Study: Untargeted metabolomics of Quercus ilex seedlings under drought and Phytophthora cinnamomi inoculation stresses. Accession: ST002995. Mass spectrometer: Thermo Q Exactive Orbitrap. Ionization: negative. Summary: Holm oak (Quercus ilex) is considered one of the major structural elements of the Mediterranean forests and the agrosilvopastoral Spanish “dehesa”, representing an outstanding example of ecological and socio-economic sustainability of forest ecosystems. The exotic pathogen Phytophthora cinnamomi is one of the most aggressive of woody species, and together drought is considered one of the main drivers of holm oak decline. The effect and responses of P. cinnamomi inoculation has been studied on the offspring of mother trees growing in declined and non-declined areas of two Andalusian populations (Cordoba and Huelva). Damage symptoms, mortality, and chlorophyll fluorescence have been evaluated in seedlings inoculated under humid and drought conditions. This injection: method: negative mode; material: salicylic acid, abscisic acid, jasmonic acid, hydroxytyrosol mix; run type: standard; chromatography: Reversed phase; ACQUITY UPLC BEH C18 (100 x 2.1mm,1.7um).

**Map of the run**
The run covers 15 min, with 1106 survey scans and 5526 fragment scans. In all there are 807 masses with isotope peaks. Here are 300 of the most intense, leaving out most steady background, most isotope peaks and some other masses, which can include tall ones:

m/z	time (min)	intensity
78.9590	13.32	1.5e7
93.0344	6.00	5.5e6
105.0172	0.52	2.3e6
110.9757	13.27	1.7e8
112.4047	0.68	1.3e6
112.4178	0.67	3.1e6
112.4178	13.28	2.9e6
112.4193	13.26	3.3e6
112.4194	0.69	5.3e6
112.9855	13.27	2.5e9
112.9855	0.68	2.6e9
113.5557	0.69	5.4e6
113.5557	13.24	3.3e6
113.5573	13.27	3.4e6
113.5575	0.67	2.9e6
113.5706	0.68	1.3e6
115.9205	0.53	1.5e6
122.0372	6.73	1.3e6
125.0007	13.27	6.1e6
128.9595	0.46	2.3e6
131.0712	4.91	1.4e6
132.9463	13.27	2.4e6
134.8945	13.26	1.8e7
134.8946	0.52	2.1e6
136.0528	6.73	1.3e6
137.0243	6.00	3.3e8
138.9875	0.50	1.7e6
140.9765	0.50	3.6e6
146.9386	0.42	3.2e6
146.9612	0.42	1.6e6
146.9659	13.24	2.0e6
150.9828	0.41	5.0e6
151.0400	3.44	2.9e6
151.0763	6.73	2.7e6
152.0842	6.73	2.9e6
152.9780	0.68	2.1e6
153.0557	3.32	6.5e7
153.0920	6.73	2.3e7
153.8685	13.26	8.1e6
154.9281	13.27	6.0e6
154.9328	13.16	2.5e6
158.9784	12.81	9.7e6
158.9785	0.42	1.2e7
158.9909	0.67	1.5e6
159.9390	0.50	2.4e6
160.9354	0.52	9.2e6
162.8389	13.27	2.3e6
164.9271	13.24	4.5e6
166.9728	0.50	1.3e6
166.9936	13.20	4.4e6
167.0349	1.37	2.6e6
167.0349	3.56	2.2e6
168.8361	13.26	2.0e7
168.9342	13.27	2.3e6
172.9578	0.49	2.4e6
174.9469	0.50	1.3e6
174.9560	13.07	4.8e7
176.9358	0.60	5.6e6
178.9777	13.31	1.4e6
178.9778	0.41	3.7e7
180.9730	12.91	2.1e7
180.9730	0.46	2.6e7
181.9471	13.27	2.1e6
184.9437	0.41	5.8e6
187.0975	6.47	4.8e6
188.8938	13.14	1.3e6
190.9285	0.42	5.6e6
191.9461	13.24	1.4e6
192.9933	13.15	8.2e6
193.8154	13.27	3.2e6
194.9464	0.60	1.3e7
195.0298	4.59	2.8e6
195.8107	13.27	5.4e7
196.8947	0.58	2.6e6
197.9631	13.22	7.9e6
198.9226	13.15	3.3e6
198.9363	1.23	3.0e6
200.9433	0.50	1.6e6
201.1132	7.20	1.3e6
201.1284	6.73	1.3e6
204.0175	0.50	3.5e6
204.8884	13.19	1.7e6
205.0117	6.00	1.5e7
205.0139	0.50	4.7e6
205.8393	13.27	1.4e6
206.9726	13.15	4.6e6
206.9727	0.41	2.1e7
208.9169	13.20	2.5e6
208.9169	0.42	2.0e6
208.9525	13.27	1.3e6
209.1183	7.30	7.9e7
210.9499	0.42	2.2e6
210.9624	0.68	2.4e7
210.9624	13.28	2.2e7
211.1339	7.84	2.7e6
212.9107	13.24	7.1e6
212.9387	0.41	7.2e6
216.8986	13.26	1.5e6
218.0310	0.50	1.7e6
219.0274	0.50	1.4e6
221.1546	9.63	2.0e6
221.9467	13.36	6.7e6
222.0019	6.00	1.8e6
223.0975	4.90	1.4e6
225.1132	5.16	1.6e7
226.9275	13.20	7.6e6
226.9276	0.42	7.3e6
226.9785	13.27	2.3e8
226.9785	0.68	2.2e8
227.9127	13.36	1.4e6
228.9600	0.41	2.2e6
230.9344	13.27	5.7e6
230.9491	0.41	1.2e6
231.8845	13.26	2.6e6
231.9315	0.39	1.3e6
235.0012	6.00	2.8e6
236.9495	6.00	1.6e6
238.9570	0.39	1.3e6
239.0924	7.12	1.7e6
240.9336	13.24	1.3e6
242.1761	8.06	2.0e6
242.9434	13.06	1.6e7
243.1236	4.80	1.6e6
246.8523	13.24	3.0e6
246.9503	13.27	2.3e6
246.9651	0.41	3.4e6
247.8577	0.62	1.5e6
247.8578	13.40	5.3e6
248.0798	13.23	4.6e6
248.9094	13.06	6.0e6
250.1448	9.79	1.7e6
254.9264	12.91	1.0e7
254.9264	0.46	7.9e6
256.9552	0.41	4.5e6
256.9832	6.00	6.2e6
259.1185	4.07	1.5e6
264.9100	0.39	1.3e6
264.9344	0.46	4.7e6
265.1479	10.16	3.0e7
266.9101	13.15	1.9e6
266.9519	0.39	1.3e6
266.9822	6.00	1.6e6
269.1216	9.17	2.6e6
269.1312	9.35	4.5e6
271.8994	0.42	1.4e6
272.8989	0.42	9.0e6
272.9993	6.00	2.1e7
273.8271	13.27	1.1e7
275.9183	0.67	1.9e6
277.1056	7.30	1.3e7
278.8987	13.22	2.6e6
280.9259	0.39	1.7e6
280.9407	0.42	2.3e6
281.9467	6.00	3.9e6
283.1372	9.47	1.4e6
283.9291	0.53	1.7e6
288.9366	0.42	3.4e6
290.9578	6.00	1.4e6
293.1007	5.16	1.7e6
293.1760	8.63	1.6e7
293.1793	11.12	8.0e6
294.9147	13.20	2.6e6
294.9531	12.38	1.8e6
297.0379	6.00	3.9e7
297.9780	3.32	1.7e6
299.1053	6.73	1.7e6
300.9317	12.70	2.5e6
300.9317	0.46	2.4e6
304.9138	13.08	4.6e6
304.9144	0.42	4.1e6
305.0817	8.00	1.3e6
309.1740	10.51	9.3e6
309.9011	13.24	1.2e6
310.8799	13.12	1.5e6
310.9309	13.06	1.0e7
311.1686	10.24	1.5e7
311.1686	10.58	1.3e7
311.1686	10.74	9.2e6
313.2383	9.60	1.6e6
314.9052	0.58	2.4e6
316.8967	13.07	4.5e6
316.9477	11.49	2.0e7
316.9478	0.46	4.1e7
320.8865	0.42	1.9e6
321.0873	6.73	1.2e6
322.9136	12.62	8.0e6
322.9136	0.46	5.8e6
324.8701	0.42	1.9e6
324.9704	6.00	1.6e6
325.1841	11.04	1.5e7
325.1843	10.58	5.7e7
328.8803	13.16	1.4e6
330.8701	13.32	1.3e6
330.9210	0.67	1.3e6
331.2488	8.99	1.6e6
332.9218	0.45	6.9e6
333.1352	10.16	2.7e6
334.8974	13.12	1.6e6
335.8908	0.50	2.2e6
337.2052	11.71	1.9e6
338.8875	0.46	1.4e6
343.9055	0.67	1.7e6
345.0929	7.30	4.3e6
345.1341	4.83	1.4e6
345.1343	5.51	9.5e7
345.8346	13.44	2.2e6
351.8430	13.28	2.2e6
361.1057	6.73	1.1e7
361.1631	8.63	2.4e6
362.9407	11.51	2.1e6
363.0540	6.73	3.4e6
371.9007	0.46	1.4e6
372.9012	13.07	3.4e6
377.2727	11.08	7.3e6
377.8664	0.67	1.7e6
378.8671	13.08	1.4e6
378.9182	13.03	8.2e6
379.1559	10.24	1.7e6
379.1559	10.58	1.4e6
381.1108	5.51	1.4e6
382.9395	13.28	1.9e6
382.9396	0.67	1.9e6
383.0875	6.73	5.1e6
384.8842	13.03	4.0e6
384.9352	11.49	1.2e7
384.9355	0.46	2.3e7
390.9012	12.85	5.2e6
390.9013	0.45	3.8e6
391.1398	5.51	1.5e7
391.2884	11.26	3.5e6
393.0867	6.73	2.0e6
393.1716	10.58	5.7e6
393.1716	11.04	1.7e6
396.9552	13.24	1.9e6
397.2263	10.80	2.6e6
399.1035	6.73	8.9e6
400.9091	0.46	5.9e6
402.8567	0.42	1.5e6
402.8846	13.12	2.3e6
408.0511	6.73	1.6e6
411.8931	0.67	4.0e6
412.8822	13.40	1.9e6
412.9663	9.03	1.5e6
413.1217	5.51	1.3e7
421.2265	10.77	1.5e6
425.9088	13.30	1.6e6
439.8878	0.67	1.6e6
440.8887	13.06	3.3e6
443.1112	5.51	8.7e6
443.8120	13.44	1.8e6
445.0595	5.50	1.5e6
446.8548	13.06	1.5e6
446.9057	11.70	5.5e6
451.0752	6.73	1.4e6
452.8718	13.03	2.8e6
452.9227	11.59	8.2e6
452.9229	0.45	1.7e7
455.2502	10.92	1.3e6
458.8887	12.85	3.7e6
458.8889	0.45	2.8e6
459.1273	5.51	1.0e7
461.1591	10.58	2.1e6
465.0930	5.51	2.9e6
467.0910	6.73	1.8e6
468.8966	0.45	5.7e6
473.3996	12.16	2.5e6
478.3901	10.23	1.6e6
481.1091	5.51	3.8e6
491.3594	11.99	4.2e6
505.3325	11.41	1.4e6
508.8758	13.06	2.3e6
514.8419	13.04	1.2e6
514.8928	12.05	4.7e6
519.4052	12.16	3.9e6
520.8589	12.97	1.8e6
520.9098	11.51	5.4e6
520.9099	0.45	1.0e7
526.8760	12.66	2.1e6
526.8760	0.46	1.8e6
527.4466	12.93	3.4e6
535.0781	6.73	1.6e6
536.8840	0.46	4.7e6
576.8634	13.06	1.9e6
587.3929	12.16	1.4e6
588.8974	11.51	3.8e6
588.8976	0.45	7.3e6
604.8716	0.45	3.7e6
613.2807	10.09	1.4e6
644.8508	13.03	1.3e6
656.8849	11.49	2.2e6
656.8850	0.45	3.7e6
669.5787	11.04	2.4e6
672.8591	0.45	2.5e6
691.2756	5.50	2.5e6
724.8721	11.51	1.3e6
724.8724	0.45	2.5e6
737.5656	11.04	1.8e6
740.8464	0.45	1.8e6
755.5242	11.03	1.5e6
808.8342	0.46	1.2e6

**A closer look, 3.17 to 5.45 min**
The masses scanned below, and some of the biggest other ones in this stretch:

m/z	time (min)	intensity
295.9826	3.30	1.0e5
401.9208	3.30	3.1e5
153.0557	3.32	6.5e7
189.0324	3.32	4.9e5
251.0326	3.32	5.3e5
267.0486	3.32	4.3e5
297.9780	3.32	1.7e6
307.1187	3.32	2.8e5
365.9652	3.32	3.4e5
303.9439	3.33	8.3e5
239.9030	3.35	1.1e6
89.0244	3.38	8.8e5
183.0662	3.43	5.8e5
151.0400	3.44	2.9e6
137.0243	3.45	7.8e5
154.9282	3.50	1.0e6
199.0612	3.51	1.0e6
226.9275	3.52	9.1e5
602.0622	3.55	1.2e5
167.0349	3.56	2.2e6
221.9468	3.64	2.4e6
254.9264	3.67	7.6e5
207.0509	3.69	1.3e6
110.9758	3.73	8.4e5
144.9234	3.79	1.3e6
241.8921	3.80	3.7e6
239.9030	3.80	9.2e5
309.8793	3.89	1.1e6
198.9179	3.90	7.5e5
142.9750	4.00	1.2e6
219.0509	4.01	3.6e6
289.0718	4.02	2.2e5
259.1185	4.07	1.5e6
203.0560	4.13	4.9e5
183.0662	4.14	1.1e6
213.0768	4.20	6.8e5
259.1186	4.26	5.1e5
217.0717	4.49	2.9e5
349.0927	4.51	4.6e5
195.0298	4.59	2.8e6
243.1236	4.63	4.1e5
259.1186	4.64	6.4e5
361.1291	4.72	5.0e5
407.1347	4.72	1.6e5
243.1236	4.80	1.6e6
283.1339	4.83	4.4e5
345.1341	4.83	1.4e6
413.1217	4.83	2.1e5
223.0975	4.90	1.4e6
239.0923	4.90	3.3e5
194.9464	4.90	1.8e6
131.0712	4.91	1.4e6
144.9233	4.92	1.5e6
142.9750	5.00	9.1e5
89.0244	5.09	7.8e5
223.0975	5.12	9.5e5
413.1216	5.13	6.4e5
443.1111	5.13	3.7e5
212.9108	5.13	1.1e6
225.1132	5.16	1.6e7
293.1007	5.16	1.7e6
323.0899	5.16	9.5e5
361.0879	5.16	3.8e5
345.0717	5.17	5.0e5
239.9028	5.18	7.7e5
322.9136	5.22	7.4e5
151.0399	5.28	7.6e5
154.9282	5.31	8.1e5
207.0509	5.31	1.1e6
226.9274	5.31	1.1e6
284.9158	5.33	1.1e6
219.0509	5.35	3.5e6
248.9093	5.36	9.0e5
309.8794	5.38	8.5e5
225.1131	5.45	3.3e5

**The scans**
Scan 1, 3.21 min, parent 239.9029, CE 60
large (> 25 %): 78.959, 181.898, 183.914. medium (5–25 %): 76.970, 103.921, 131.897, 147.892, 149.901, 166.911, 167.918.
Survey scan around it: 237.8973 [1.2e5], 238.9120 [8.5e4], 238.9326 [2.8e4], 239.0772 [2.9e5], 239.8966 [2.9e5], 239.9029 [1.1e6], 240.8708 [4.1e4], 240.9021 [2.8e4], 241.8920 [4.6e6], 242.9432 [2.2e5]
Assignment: Reads as inorganic or metal-containing ion. Estimated probability 0.80.

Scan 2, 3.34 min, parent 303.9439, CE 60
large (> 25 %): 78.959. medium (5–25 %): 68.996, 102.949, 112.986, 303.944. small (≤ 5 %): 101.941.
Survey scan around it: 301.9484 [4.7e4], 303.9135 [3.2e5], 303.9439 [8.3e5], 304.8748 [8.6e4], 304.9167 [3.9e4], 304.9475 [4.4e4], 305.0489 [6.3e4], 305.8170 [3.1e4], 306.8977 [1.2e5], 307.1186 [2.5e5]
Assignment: Reads as inorganic or metal-containing ion. Estimated probability 0.80.

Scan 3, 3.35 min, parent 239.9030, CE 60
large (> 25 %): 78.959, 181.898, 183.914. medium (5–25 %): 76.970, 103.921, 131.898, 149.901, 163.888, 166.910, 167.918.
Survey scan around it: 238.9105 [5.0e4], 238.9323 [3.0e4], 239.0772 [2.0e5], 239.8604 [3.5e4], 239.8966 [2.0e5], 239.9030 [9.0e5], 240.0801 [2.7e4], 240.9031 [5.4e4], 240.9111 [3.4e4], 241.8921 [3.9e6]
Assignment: Reads as inorganic or metal-containing ion. Estimated probability 0.80.

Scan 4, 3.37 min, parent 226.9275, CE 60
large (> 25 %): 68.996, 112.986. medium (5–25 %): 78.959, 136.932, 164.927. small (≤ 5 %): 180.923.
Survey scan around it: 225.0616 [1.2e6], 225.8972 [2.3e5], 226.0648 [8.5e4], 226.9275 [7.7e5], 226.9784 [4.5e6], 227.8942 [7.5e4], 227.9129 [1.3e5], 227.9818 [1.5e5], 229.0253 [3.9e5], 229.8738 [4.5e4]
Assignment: Reads as inorganic or metal-containing ion. Estimated probability 0.80. The spectrum may be mixed.

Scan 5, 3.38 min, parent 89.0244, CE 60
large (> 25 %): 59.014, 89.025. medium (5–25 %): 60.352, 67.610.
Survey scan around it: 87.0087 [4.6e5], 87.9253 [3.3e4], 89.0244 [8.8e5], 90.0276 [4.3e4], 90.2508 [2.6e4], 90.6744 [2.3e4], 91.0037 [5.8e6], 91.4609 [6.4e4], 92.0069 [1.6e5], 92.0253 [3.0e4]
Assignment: Ion C3H5O3-, likely [M-H]- of C3H6O3; structure open. This scan alone may not settle the call. Estimated probability 0.88.
Annotated peaks: 89.025 = precursor; 59.014 = C2H3O2-
Possible structures for C3H6O3 [M-H]- (probability): Dihydroxyacetone, O=C(CO)CO: 0.31; 2-methyloxirane-2,3-diol, CC1(O)OC1O: 0.06; 3-hydroxypropionic acid, O=C(O)CCO: 0.05; not listed: 0.58

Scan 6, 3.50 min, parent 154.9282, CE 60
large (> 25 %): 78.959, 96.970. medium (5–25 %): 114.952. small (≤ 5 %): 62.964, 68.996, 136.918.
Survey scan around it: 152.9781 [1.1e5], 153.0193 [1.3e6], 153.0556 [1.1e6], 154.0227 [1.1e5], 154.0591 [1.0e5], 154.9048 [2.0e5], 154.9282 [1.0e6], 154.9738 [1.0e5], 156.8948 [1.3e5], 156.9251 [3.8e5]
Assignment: Reads as inorganic or metal-containing ion. Estimated probability 0.80.

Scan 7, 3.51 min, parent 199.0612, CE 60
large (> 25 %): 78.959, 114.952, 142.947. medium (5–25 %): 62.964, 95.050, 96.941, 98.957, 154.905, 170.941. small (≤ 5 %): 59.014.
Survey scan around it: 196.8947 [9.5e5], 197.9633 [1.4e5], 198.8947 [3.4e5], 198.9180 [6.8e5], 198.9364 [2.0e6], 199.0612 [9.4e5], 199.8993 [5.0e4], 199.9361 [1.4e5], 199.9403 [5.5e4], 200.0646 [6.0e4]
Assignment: Composition C9H11O5-; not identified further. This ion alone may not settle the call. Much of the strong signal is not assigned to this ion. The spectrum may be mixed.

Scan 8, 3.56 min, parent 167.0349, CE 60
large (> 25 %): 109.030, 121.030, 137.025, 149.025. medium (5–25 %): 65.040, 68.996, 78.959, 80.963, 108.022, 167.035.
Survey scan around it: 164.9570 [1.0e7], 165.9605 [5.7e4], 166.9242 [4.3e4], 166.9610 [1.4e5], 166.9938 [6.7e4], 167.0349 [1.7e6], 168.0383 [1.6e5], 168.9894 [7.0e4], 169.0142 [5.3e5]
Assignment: Composition C8H7O4-; not identified further. Estimated probability 1.00.
Annotated peaks: 167.035 = precursor; 149.025 = C8H5O3-; 137.025 = C7H5O3-; 121.030 = C7H5O2-; 109.030 = C6H5O2-; 108.022 = C6H4O2-•; 65.040 = C5H5-

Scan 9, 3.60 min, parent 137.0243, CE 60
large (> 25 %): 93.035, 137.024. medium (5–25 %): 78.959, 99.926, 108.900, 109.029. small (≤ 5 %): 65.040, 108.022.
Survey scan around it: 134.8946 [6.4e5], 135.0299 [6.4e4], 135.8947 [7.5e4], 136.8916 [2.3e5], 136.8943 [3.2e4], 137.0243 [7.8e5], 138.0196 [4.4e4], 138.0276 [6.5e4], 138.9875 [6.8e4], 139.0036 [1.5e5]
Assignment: Composition C7H5O3-; not identified further. Estimated probability 1.00. Class: Benzene and substituted derivatives.
Annotated peaks: 137.024 = precursor; 109.029 = C6H5O2-; 93.035 = C6H5O-

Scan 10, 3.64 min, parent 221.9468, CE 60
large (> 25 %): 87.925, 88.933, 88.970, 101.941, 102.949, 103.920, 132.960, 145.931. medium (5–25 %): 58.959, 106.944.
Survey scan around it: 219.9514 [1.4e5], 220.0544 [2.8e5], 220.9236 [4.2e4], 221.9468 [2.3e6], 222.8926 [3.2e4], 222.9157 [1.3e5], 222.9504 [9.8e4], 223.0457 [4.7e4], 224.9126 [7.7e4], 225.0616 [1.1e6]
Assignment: Reads as inorganic or metal-containing ion. Estimated probability 0.80.

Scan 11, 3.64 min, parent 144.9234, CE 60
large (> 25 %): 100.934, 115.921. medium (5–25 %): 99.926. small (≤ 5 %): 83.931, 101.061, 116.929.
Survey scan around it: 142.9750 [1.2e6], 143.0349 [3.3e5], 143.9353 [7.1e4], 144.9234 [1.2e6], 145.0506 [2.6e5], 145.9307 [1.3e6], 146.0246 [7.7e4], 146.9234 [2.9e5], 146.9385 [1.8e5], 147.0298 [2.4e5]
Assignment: Reads as inorganic or metal-containing ion. Estimated probability 0.80.

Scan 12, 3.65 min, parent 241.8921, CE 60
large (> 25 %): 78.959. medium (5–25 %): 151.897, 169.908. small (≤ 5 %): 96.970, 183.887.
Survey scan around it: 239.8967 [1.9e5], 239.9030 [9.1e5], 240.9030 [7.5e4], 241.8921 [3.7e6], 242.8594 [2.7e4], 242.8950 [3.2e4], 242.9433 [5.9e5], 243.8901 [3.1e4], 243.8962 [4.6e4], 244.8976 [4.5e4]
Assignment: Reads as inorganic or metal-containing ion. Estimated probability 0.80.

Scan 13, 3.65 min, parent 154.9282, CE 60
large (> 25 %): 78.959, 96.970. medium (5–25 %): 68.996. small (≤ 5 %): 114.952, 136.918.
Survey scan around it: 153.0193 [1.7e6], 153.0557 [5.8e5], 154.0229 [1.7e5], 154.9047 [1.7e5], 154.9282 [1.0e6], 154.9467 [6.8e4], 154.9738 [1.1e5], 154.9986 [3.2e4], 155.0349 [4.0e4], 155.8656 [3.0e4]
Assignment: Reads as inorganic or metal-containing ion. Estimated probability 0.80.

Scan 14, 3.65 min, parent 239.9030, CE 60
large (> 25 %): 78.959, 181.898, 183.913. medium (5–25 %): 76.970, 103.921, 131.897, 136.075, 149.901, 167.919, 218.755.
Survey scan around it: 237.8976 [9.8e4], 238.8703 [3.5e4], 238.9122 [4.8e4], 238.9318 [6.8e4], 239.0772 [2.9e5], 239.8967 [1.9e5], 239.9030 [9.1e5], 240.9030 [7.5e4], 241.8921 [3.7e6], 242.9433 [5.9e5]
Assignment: Reads as inorganic or metal-containing ion. Estimated probability 0.80.

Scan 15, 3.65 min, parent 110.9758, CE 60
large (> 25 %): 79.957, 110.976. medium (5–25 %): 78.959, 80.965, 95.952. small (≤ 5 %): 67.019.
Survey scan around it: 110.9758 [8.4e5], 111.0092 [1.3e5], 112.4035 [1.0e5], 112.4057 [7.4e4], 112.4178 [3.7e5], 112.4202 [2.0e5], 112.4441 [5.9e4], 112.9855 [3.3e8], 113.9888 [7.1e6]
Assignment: Reads as magnesium adduct ion (MgC3H3OS-). Estimated probability 0.68.

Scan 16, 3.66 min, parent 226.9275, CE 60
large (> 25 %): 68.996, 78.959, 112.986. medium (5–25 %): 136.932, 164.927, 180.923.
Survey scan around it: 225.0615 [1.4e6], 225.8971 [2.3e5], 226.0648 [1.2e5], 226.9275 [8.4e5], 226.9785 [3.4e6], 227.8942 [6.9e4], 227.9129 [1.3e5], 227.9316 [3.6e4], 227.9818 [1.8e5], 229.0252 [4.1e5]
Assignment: Reads as inorganic or metal-containing ion. Estimated probability 0.80. The spectrum may be mixed.

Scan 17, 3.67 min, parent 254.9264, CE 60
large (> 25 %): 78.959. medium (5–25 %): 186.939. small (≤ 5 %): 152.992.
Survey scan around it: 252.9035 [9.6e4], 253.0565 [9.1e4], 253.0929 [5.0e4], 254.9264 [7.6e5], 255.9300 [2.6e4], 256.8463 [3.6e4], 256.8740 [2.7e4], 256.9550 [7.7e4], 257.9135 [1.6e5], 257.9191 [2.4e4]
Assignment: Reads as inorganic or metal-containing ion. Estimated probability 0.65.

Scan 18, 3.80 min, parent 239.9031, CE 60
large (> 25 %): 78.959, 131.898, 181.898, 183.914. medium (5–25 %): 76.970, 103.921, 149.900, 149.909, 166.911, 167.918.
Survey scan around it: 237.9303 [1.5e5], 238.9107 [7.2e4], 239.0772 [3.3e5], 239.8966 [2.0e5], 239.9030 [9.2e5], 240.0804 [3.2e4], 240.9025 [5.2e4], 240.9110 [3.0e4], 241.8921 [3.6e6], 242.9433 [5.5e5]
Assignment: Reads as inorganic or metal-containing ion. Estimated probability 0.80.

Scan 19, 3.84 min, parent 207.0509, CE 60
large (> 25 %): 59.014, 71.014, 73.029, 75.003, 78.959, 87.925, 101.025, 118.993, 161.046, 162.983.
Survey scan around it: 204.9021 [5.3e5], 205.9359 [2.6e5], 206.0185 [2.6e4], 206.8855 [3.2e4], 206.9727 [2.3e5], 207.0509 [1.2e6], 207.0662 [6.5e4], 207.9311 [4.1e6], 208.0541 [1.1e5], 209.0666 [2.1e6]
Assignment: Composition C7H11O7-; not identified further. Estimated probability 1.00.
Annotated peaks: 161.046 = C6H9O5-; 101.025 = C4H5O3-; 73.029 = C3H5O2-; 71.014 = C3H3O2-; 59.014 = C2H3O2-

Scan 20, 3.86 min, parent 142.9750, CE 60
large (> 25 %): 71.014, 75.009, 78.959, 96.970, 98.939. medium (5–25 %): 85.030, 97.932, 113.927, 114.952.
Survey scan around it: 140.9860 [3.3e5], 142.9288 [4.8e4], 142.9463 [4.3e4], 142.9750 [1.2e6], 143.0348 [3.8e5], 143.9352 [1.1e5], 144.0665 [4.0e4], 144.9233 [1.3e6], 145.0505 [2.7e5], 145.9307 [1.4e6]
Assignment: Ion formula probably CH4O6P-. Much of the strong signal is not assigned to this ion.

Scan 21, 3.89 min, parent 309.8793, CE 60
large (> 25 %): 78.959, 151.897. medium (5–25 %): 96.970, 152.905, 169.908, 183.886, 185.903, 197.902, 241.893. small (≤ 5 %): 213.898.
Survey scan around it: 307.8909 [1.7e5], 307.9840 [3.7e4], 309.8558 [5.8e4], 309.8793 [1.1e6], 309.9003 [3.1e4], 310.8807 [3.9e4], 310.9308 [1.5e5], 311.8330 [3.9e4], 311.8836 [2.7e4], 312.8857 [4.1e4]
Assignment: Reads as inorganic or metal-containing ion. Estimated probability 0.80.

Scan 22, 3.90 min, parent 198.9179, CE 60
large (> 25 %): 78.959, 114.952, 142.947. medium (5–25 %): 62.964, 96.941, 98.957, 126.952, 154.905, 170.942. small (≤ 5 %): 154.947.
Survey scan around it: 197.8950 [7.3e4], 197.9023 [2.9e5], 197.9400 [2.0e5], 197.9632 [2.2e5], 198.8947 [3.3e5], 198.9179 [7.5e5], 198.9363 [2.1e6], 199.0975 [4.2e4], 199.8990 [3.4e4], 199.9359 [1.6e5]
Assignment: Reads as inorganic or metal-containing ion. Estimated probability 0.80. The spectrum may be mixed.

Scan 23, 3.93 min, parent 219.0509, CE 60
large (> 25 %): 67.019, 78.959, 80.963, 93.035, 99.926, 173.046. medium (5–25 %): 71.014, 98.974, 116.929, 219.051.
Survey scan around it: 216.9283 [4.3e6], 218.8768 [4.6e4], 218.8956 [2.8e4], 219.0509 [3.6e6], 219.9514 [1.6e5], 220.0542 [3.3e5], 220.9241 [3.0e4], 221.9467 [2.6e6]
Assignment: Composition C8H11O7-; not identified further. Estimated probability 0.99. Class: Organooxygen compounds.
Annotated peaks: 219.051 = precursor; 173.046 = C7H9O5-; 93.035 = C6H5O-; 71.014 = C3H3O2-; 67.019 = C4H3O-

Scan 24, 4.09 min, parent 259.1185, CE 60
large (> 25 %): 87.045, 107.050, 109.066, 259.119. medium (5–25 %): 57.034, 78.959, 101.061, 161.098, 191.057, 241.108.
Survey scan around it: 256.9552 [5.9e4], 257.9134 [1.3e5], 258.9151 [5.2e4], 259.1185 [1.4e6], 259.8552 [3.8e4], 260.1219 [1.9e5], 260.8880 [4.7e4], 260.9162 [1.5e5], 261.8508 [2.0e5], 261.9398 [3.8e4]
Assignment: Ion C12H19O6-, likely [M-H]- of C12H20O6; structure open. Estimated probability 0.87.
Annotated peaks: 259.119 = precursor; 241.108 = C12H17O5-; 191.057 = C7H11O6-; 161.098 = C11H13O-; 109.066 = C7H9O-; 107.050 = C7H7O-; 101.061 = C5H9O2-; 87.045 = C4H7O2-; 57.034 = C3H5O-

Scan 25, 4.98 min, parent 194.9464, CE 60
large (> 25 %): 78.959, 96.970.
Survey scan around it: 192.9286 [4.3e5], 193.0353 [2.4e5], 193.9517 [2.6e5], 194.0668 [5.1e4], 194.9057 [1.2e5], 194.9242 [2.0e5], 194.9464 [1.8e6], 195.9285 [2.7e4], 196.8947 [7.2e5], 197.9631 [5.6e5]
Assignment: Reads as inorganic or metal-containing ion. Estimated probability 0.80.

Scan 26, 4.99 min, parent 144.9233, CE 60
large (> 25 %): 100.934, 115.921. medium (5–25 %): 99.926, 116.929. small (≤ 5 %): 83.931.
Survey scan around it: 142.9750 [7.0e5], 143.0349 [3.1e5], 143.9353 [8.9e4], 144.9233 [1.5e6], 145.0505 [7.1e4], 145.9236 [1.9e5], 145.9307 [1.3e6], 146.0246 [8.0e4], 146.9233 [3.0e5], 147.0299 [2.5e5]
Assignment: Reads as inorganic or metal-containing ion. Estimated probability 0.80.

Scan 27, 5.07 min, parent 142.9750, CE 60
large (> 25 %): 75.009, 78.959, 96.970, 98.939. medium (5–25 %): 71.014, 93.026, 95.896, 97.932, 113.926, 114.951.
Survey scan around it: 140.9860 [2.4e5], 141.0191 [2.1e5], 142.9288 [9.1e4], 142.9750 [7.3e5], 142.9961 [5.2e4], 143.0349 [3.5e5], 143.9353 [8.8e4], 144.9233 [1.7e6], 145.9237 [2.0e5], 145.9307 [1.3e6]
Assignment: Ion formula probably CH4O6P-. The call may need more than this one scan. Much of the strong signal is not assigned to this ion.

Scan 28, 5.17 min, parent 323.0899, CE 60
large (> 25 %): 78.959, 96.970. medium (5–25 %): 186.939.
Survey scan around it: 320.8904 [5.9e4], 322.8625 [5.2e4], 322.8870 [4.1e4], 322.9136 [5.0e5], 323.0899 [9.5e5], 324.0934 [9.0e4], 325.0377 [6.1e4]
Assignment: Ion C12H20O8P-, likely [M-H]- of C12H21O8P; structure open. Estimated probability 0.78.
Annotated peaks: 96.970 = H2O4P-; 78.959 = O3P-

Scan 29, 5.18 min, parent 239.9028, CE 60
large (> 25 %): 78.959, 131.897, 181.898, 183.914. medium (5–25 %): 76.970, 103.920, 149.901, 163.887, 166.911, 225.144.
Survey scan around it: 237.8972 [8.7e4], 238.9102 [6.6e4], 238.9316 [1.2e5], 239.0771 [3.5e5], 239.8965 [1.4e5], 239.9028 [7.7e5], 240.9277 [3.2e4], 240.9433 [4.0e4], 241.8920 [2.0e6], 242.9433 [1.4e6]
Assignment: Reads as inorganic or metal-containing ion. Estimated probability 0.80.

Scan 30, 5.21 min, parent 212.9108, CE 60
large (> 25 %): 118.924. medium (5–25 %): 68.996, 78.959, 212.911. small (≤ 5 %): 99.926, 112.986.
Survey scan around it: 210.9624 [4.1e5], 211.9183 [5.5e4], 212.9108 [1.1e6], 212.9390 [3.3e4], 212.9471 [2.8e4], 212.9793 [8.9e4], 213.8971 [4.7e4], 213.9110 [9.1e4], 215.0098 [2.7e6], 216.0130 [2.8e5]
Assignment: Reads as inorganic or metal-containing ion. Estimated probability 0.80.

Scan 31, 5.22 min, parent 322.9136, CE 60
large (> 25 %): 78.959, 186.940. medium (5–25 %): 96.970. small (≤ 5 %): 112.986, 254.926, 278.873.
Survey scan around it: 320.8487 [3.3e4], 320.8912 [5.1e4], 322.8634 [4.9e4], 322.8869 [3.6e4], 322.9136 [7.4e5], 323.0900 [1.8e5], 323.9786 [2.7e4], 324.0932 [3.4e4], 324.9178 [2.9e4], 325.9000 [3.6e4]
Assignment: Reads as inorganic or metal-containing ion. Estimated probability 0.80.

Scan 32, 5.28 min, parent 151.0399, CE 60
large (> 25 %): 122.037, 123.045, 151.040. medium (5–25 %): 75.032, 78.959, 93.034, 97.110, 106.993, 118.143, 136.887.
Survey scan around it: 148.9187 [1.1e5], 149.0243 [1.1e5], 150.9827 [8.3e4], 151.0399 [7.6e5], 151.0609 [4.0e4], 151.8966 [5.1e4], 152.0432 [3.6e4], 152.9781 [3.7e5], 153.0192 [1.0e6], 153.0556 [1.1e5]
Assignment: Ion formula probably C8H7O3-. This ion alone may not settle the call. Estimated probability 0.88.
Annotated peaks: 151.040 = precursor; 123.045 = C7H7O2-; 122.037 = C7H6O2-•; 93.034 = C6H5O-

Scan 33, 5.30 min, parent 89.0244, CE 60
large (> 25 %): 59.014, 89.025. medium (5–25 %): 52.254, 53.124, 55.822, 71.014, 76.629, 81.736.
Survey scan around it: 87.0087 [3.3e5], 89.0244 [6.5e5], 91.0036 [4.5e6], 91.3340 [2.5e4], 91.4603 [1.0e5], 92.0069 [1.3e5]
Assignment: Ion C3H5O3-, likely [M-H]- of C3H6O3; structure open. Estimated probability 0.99. Class: Organooxygen compounds.
Annotated peaks: 89.025 = precursor; 71.014 = C3H3O2-; 59.014 = C2H3O2-
Possible structures for C3H6O3 [M-H]- (probability): Glyceraldehyde, O=CC(O)CO: 0.18; 3-hydroxypropionic acid, O=C(O)CCO: 0.16; Lactic acid, CC(O)C(=O)O: 0.05; not listed: 0.61

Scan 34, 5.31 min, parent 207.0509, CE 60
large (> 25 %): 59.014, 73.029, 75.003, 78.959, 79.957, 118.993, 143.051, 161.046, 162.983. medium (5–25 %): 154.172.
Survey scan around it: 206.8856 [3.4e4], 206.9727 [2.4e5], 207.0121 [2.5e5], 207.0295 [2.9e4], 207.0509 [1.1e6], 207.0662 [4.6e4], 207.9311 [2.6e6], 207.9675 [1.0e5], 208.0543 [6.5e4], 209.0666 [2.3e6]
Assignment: Composition C7H11O7-; not identified further. Much of the strong signal is not assigned to this ion.

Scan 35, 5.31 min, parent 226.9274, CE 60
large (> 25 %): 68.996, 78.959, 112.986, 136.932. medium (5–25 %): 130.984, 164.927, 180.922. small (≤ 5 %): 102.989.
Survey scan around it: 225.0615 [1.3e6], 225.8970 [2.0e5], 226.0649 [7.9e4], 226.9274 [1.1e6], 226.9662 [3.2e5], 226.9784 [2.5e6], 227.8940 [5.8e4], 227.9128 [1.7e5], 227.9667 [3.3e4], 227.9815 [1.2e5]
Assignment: Reads as inorganic or metal-containing ion. Estimated probability 0.80. The spectrum may be mixed.

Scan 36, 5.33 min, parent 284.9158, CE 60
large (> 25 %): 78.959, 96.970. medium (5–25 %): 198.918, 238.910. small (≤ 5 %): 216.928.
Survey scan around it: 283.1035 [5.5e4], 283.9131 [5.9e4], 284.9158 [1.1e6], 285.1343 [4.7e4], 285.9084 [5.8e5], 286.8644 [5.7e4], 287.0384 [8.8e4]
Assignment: Reads as inorganic or metal-containing ion. Estimated probability 0.80.

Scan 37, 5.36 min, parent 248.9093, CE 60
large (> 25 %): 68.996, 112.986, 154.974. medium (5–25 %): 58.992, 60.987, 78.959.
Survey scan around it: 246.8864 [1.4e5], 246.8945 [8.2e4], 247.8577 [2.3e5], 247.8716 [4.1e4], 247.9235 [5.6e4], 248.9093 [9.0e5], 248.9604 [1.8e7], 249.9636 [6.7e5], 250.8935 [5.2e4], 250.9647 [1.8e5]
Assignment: Reads as inorganic or metal-containing ion. Estimated probability 0.80. The spectrum may be mixed.

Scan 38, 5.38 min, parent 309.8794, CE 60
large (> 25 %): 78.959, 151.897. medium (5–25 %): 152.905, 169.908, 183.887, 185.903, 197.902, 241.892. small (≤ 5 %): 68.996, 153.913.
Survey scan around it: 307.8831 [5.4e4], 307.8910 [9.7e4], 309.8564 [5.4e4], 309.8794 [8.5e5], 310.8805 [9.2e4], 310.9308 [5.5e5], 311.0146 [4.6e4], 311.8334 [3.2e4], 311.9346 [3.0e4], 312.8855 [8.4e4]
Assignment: Reads as inorganic or metal-containing ion. Estimated probability 0.80.

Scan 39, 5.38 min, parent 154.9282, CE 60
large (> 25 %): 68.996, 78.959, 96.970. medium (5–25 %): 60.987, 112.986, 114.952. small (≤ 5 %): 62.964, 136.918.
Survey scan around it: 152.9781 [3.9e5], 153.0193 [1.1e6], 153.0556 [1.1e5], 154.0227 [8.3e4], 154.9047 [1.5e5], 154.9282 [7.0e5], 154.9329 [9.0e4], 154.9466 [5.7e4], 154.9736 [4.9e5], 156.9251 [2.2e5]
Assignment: Reads as inorganic or metal-containing ion. Estimated probability 0.80. The spectrum may be mixed.

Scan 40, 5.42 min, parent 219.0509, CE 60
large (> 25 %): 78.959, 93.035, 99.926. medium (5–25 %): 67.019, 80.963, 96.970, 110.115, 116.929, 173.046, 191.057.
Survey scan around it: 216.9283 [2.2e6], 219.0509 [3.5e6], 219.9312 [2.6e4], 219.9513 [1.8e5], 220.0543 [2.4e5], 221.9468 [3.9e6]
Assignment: Composition C8H11O7-; not identified further. This scan alone may not settle the call. Much of the strong signal is not assigned to this ion.

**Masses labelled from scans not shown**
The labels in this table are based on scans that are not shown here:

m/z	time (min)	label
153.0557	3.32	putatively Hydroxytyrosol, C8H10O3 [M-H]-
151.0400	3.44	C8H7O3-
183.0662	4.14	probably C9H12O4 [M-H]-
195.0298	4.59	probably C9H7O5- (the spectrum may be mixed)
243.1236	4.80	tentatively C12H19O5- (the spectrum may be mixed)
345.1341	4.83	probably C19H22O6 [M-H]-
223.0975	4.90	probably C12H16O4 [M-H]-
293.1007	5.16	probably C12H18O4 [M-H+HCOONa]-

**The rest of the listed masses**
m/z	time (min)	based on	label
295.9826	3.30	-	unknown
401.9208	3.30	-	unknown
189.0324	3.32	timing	probably [M+Cl]- of the molecule that gives 153.0557 (putatively Hydroxytyrosol)
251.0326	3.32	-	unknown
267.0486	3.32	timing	probably [M+CF3COO]- of the molecule that gives 153.0557 (putatively Hydroxytyrosol)
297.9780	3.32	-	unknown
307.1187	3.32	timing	probably [2M-H]- of the molecule that gives 153.0557 (putatively Hydroxytyrosol)
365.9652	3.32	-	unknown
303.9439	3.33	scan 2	probably an inorganic or metal-containing ion
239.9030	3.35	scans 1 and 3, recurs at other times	probably an inorganic or metal-containing ion (perhaps background, or a peak's tail)
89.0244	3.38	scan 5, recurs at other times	probably C3H6O3 [M-H]- (perhaps background, or a peak's tail)
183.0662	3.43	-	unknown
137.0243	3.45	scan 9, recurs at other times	C7H5O3- (perhaps background, or a peak's tail)
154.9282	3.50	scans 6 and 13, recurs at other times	probably an inorganic or metal-containing ion (perhaps background, or a peak's tail)
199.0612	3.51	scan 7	probably C9H11O5- (the spectrum may be mixed)
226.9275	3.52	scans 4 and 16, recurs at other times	probably an inorganic or metal-containing ion (perhaps background, or a peak's tail)
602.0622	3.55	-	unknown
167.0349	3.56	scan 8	C8H7O4-
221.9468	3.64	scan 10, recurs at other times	probably an inorganic or metal-containing ion (perhaps background, or a peak's tail)
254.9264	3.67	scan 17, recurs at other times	probably an inorganic or metal-containing ion (perhaps background, or a peak's tail)
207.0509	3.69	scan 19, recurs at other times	C7H11O7- (perhaps background, or a peak's tail)
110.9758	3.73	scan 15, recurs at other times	probably a magnesium adduct ion (perhaps background, or a peak's tail)
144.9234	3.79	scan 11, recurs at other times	probably an inorganic or metal-containing ion (perhaps background, or a peak's tail)
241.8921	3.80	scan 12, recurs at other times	probably an inorganic or metal-containing ion (perhaps background, or a peak's tail)
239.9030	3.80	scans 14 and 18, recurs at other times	probably an inorganic or metal-containing ion (perhaps background, or a peak's tail)
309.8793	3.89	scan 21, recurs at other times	probably an inorganic or metal-containing ion (perhaps background, or a peak's tail)
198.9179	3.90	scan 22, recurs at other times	probably an inorganic or metal-containing ion (perhaps background, or a peak's tail)
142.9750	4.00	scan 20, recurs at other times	tentatively CH4O6P- (the spectrum may be mixed) (perhaps background, or a peak's tail)
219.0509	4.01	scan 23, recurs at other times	C8H11O7- (perhaps background, or a peak's tail)
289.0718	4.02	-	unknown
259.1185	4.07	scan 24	probably C12H20O6 [M-H]-
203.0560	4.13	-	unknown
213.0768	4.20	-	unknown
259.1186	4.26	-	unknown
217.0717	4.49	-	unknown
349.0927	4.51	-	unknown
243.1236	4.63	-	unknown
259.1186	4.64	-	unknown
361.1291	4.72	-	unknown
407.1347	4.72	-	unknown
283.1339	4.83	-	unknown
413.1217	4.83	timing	probably [M-H+HCOONa]- of the molecule that gives 345.1341 (C19H22O6)
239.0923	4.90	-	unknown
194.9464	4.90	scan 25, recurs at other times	probably an inorganic or metal-containing ion (perhaps background, or a peak's tail)
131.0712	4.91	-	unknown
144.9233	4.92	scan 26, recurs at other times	probably an inorganic or metal-containing ion (perhaps background, or a peak's tail)
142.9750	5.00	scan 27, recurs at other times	tentatively CH4O6P- (the spectrum may be mixed) (perhaps background, or a peak's tail)
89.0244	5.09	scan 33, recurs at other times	probably C3H6O3 [M-H]- (perhaps background, or a peak's tail)
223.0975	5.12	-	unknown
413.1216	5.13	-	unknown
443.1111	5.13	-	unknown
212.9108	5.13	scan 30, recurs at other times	probably an inorganic or metal-containing ion (perhaps background, or a peak's tail)
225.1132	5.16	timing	probably [M-H]- of the molecule that gives 293.1007 (C12H18O4)
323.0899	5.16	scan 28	probably C12H21O8P [M-H]-
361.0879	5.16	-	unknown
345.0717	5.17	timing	probably [M+Na-2H]- of the molecule that gives 323.0899 (C12H21O8P)
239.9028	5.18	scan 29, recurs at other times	probably an inorganic or metal-containing ion (perhaps background, or a peak's tail)
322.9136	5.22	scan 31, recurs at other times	probably an inorganic or metal-containing ion (perhaps background, or a peak's tail)
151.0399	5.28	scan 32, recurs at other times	tentatively C8H7O3- (perhaps background, or a peak's tail)
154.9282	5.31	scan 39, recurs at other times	probably an inorganic or metal-containing ion (perhaps background, or a peak's tail)
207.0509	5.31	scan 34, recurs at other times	probably C7H11O7- (the spectrum may be mixed) (perhaps background, or a peak's tail)
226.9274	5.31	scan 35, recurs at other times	probably an inorganic or metal-containing ion (perhaps background, or a peak's tail)
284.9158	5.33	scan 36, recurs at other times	probably an inorganic or metal-containing ion (perhaps background, or a peak's tail)
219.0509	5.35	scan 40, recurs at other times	probably C8H11O7- (the spectrum may be mixed) (perhaps background, or a peak's tail)
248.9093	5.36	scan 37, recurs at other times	probably an inorganic or metal-containing ion (perhaps background, or a peak's tail)
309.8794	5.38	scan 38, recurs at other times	probably an inorganic or metal-containing ion (perhaps background, or a peak's tail)
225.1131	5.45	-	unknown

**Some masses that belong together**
- At 3.32 min, 4 masses probably come from one molecule, putatively Hydroxytyrosol (C8H10O3): 153.0557 [M-H]-, 189.0324 [M+Cl]-, 267.0486 [M+CF3COO]- and 307.1187 [2M-H]-.
- At 4.83 min, 2 masses probably come from one molecule, C19H22O6: 345.1341 [M-H]- and 413.1217 [M-H+HCOONa]-.
- At 5.16 min, 2 masses probably come from one molecule, C12H21O8P: 323.0899 [M-H]- and 345.0717 [M+Na-2H]-.
- At 5.16 min, 2 masses probably come from one molecule, C12H18O4: 293.1007 [M-H+HCOONa]- and 225.1132 [M-H]-.